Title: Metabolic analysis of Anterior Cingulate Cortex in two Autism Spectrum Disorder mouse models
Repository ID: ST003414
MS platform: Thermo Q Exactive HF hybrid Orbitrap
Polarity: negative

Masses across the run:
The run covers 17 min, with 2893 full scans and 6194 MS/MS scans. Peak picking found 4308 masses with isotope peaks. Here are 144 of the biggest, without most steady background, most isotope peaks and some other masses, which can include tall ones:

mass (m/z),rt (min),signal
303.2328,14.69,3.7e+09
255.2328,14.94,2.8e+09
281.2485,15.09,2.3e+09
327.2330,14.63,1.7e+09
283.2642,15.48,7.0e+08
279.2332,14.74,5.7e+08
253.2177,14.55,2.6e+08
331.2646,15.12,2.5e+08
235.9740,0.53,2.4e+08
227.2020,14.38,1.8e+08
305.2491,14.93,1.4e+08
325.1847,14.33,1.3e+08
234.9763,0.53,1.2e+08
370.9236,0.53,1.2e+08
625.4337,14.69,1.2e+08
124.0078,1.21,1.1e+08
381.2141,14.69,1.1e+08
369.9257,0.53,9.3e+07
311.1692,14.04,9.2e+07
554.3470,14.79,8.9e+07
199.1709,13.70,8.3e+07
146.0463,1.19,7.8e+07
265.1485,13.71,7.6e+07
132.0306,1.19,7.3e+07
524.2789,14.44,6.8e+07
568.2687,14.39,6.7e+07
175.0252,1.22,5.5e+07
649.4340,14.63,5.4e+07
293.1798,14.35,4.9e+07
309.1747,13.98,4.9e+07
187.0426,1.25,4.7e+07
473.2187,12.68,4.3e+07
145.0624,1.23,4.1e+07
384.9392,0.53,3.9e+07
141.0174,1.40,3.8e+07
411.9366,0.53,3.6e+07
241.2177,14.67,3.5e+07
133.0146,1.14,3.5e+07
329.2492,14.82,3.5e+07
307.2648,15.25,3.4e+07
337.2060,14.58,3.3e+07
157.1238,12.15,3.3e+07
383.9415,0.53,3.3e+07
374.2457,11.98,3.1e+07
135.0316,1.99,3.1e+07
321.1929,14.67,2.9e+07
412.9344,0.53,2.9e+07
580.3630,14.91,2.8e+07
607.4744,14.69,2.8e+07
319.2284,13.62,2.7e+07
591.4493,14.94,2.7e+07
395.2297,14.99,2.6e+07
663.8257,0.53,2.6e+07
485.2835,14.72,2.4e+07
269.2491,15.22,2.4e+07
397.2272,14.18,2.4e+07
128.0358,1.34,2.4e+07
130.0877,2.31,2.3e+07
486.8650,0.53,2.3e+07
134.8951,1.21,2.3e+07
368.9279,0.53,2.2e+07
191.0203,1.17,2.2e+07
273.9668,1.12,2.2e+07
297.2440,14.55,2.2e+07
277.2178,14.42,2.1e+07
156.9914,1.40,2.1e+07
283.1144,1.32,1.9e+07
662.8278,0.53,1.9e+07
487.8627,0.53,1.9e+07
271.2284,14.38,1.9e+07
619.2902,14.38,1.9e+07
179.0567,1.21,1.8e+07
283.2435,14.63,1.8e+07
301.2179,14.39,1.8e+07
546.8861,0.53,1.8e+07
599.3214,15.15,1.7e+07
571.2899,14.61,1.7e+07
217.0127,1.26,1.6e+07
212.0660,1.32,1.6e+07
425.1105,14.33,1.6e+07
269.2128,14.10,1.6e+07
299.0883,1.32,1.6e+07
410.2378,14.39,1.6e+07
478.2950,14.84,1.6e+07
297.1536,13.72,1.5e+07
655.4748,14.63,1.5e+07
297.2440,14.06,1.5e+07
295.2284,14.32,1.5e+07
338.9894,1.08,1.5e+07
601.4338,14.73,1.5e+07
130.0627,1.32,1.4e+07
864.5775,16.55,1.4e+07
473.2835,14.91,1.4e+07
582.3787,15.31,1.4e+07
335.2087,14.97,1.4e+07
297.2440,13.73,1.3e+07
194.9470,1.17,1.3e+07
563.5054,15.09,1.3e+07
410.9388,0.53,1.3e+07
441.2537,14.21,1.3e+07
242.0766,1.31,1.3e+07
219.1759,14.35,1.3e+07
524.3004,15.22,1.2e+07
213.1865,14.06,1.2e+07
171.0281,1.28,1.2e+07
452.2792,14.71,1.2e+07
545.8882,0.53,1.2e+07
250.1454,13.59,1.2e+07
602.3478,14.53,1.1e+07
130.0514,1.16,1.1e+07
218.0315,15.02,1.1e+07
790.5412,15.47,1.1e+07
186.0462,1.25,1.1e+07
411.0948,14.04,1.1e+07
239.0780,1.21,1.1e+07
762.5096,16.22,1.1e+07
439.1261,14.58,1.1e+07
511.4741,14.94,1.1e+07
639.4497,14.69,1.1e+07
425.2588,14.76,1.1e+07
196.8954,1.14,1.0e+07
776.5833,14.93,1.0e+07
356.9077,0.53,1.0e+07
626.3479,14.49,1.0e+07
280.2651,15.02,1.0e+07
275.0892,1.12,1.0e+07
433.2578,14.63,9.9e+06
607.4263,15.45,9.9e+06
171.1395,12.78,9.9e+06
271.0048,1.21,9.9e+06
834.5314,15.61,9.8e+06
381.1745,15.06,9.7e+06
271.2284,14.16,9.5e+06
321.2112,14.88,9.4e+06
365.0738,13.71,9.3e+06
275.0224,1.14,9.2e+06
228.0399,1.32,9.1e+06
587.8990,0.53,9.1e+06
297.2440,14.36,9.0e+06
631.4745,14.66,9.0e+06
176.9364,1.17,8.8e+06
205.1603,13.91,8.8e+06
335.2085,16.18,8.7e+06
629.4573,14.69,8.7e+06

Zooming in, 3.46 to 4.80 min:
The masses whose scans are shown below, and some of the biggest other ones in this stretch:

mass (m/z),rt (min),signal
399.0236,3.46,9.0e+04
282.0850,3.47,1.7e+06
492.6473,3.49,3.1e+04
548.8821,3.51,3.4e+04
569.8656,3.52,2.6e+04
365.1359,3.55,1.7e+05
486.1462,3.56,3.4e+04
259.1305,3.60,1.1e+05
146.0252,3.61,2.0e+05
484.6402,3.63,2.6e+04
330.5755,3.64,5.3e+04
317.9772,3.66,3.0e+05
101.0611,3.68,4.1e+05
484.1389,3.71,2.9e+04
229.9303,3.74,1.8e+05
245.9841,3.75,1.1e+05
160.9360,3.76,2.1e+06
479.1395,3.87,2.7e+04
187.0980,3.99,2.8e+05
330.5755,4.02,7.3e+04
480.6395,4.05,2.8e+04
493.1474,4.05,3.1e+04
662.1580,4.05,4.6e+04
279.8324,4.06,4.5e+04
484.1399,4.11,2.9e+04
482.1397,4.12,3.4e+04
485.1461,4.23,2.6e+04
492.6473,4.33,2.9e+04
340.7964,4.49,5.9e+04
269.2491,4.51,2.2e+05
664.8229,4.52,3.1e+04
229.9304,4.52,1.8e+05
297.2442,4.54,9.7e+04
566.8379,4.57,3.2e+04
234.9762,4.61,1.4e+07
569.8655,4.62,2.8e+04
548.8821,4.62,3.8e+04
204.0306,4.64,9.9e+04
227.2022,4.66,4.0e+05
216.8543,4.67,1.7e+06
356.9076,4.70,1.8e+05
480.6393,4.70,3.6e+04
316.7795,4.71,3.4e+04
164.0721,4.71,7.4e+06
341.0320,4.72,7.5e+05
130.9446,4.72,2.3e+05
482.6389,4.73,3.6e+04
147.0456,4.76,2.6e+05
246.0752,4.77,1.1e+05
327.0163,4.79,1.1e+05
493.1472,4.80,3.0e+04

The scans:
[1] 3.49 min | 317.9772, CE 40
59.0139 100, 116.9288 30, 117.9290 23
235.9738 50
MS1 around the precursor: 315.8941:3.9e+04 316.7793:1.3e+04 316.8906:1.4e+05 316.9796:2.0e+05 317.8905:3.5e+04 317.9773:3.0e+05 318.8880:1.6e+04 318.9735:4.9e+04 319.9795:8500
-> Likely inorganic or metal-containing ion. Estimated probability 0.80.

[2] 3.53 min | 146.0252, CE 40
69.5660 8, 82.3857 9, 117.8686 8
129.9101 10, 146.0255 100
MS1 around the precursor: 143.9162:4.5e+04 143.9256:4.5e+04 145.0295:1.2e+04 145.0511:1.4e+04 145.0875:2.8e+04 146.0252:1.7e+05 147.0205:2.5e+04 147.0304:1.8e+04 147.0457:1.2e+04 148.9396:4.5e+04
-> The ion is C8H4NO2-. This scan alone may not settle the call.

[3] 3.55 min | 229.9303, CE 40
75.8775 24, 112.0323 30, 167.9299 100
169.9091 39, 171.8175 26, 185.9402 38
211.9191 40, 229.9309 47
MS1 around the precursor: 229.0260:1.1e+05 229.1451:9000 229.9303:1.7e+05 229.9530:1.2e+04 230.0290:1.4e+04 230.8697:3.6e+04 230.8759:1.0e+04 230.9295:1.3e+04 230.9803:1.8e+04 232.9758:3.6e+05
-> Likely inorganic or metal-containing ion. Estimated probability 0.80.

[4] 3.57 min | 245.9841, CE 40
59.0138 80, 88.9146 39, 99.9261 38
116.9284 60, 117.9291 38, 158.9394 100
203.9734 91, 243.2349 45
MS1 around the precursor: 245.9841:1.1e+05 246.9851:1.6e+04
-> Likely inorganic or metal-containing ion. Estimated probability 0.80.

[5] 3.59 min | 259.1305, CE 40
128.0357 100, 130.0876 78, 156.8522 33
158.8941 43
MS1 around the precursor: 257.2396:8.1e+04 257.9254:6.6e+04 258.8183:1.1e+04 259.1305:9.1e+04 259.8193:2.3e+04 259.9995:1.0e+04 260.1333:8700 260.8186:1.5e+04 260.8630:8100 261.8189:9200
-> The ion is C11H19N2O5-. Estimated probability 0.93. Class: Carboxylic acids and derivatives.
Fragment ions: 128.0357 C5H6NO3-; 130.0876 C6H12NO2-

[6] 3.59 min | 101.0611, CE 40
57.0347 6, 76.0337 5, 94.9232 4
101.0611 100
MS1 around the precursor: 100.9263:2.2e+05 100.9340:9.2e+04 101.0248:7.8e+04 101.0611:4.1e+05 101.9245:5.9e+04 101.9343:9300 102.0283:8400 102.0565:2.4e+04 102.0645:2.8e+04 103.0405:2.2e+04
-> C5H9O2-; most likely C5H10O2 as [M-H]-. No structure assigned.

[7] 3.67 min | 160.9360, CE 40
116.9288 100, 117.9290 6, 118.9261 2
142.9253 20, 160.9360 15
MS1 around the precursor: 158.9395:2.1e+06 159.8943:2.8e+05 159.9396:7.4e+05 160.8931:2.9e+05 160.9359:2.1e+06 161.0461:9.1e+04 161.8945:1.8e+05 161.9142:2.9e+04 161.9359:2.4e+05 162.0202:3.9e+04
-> Likely inorganic or metal-containing ion. Estimated probability 0.80.

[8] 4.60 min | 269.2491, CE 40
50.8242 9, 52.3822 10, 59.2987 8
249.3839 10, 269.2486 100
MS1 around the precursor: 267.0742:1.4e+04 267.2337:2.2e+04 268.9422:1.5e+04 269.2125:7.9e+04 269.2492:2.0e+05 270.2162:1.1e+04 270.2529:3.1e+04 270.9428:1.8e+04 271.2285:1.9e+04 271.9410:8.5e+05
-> The ion is C17H33O2-. This scan alone may not settle the call.

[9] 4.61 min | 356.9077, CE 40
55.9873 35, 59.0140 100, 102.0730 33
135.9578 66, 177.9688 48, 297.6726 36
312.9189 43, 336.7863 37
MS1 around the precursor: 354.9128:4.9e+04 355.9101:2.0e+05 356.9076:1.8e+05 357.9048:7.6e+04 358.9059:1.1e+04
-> Likely inorganic or metal-containing ion. Estimated probability 0.80.

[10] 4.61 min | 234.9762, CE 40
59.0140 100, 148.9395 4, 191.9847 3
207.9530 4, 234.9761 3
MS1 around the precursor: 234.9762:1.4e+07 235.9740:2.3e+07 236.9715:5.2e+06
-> Candidate ion formulas, none certain: C6H4ClN2O6- 0.10.

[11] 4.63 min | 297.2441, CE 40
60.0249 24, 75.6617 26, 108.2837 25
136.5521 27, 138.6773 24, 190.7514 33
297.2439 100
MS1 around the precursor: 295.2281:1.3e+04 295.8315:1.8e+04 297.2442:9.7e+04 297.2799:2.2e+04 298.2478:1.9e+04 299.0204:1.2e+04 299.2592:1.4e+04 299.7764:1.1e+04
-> Ion formula probably C18H33O3-. This scan alone may not settle the call. Some main peaks are unassigned, so the spectrum may be mixed.

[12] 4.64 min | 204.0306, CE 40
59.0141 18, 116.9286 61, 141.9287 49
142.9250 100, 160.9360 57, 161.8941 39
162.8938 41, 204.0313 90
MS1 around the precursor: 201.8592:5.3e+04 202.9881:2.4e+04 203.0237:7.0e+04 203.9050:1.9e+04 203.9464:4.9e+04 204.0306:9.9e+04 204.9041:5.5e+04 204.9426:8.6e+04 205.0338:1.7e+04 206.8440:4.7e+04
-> Likely inorganic or metal-containing ion. Estimated probability 0.80.

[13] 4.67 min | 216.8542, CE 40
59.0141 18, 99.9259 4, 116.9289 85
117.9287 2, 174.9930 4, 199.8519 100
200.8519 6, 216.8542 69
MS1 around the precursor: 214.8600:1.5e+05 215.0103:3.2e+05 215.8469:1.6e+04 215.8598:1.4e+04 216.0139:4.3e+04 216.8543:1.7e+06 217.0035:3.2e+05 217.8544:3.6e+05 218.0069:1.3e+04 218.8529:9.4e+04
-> Likely inorganic or metal-containing ion. Estimated probability 0.80.

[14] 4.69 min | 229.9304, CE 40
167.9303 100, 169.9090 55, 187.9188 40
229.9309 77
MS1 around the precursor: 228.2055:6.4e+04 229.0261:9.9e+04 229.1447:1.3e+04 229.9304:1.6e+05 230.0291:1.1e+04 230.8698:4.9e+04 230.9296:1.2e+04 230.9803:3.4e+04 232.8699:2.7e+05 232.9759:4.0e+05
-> Likely inorganic or metal-containing ion. This scan alone may not settle the call. Estimated probability 0.78.

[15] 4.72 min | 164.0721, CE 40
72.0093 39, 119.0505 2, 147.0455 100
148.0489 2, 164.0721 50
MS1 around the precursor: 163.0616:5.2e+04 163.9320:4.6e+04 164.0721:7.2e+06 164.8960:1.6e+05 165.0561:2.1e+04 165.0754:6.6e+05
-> The ion is C9H10NO2-. Estimated probability 1.00. Class: Carboxylic acids and derivatives.
Fragment ions: 72.0093 C2H2NO2- (loss of C7H8); 147.0455 C9H7O2- (loss of NH3); 164.0721 precursor

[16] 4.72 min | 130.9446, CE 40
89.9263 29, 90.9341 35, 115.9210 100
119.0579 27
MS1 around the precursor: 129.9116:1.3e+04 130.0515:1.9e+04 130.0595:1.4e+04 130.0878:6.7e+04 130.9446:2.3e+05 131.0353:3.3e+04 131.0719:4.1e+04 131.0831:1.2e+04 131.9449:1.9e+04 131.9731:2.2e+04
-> Likely inorganic or metal-containing ion. This scan alone may not settle the call. Estimated probability 0.78.

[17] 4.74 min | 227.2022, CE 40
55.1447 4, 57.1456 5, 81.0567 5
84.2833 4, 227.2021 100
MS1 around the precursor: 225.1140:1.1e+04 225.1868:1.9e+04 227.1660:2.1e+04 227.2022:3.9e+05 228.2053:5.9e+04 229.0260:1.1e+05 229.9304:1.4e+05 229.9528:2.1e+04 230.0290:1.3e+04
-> Ion formula probably C14H27O2-. This scan alone may not settle the call.

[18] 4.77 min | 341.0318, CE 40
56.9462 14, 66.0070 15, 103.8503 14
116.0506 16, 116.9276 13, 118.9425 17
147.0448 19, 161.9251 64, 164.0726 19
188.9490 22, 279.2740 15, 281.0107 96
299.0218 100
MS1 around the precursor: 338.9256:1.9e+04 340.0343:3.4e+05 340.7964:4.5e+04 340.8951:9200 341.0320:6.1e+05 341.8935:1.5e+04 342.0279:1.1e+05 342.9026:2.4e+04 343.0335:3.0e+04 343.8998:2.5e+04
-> Precursor loses C2H2O to 299.0218, C2H4O2 to 281.0107.

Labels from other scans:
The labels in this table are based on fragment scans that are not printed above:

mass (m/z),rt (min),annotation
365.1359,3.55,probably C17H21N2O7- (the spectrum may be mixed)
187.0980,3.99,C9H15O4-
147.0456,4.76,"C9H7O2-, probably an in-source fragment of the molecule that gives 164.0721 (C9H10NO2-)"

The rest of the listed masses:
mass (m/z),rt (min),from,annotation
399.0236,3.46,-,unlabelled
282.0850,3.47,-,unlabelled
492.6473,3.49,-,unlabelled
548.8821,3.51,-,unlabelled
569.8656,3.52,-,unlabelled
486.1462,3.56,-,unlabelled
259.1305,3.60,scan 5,C11H19N2O5-
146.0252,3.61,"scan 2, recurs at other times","probably C8H4NO2- (perhaps background, or a peak's tail)"
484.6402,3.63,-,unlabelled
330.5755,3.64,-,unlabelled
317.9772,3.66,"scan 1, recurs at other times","probably an inorganic or metal-containing ion (perhaps background, or a peak's tail)"
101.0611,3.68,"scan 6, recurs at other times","probably C5H10O2 [M-H]- (perhaps background, or a peak's tail)"
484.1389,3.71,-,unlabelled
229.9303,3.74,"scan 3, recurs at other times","probably an inorganic or metal-containing ion (perhaps background, or a peak's tail)"
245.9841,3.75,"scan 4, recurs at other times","probably an inorganic or metal-containing ion (perhaps background, or a peak's tail)"
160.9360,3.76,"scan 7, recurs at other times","probably an inorganic or metal-containing ion (perhaps background, or a peak's tail)"
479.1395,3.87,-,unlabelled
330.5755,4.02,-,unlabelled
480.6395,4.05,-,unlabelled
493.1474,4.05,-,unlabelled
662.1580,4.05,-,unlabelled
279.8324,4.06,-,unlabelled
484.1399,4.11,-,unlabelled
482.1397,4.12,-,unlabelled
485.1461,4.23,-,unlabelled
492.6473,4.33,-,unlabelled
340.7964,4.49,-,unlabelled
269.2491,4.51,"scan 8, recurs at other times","probably C17H33O2- (perhaps background, or a peak's tail)"
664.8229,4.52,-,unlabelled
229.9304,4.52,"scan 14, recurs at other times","probably an inorganic or metal-containing ion (perhaps background, or a peak's tail)"
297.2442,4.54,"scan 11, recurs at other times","tentatively C18H33O3- (the spectrum may be mixed) (perhaps background, or a peak's tail)"
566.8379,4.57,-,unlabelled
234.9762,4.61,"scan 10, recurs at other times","unlabelled (perhaps background, or a peak's tail)"
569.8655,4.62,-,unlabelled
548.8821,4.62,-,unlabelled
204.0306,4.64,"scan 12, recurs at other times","probably an inorganic or metal-containing ion (perhaps background, or a peak's tail)"
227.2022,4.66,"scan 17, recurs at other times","tentatively C14H27O2- (perhaps background, or a peak's tail)"
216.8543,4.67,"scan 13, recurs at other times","probably an inorganic or metal-containing ion (perhaps background, or a peak's tail)"
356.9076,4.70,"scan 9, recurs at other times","probably an inorganic or metal-containing ion (perhaps background, or a peak's tail)"
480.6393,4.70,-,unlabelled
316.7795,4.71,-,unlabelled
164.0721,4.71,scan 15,C9H10NO2-
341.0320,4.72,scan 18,unlabelled
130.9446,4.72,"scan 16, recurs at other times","probably an inorganic or metal-containing ion (perhaps background, or a peak's tail)"
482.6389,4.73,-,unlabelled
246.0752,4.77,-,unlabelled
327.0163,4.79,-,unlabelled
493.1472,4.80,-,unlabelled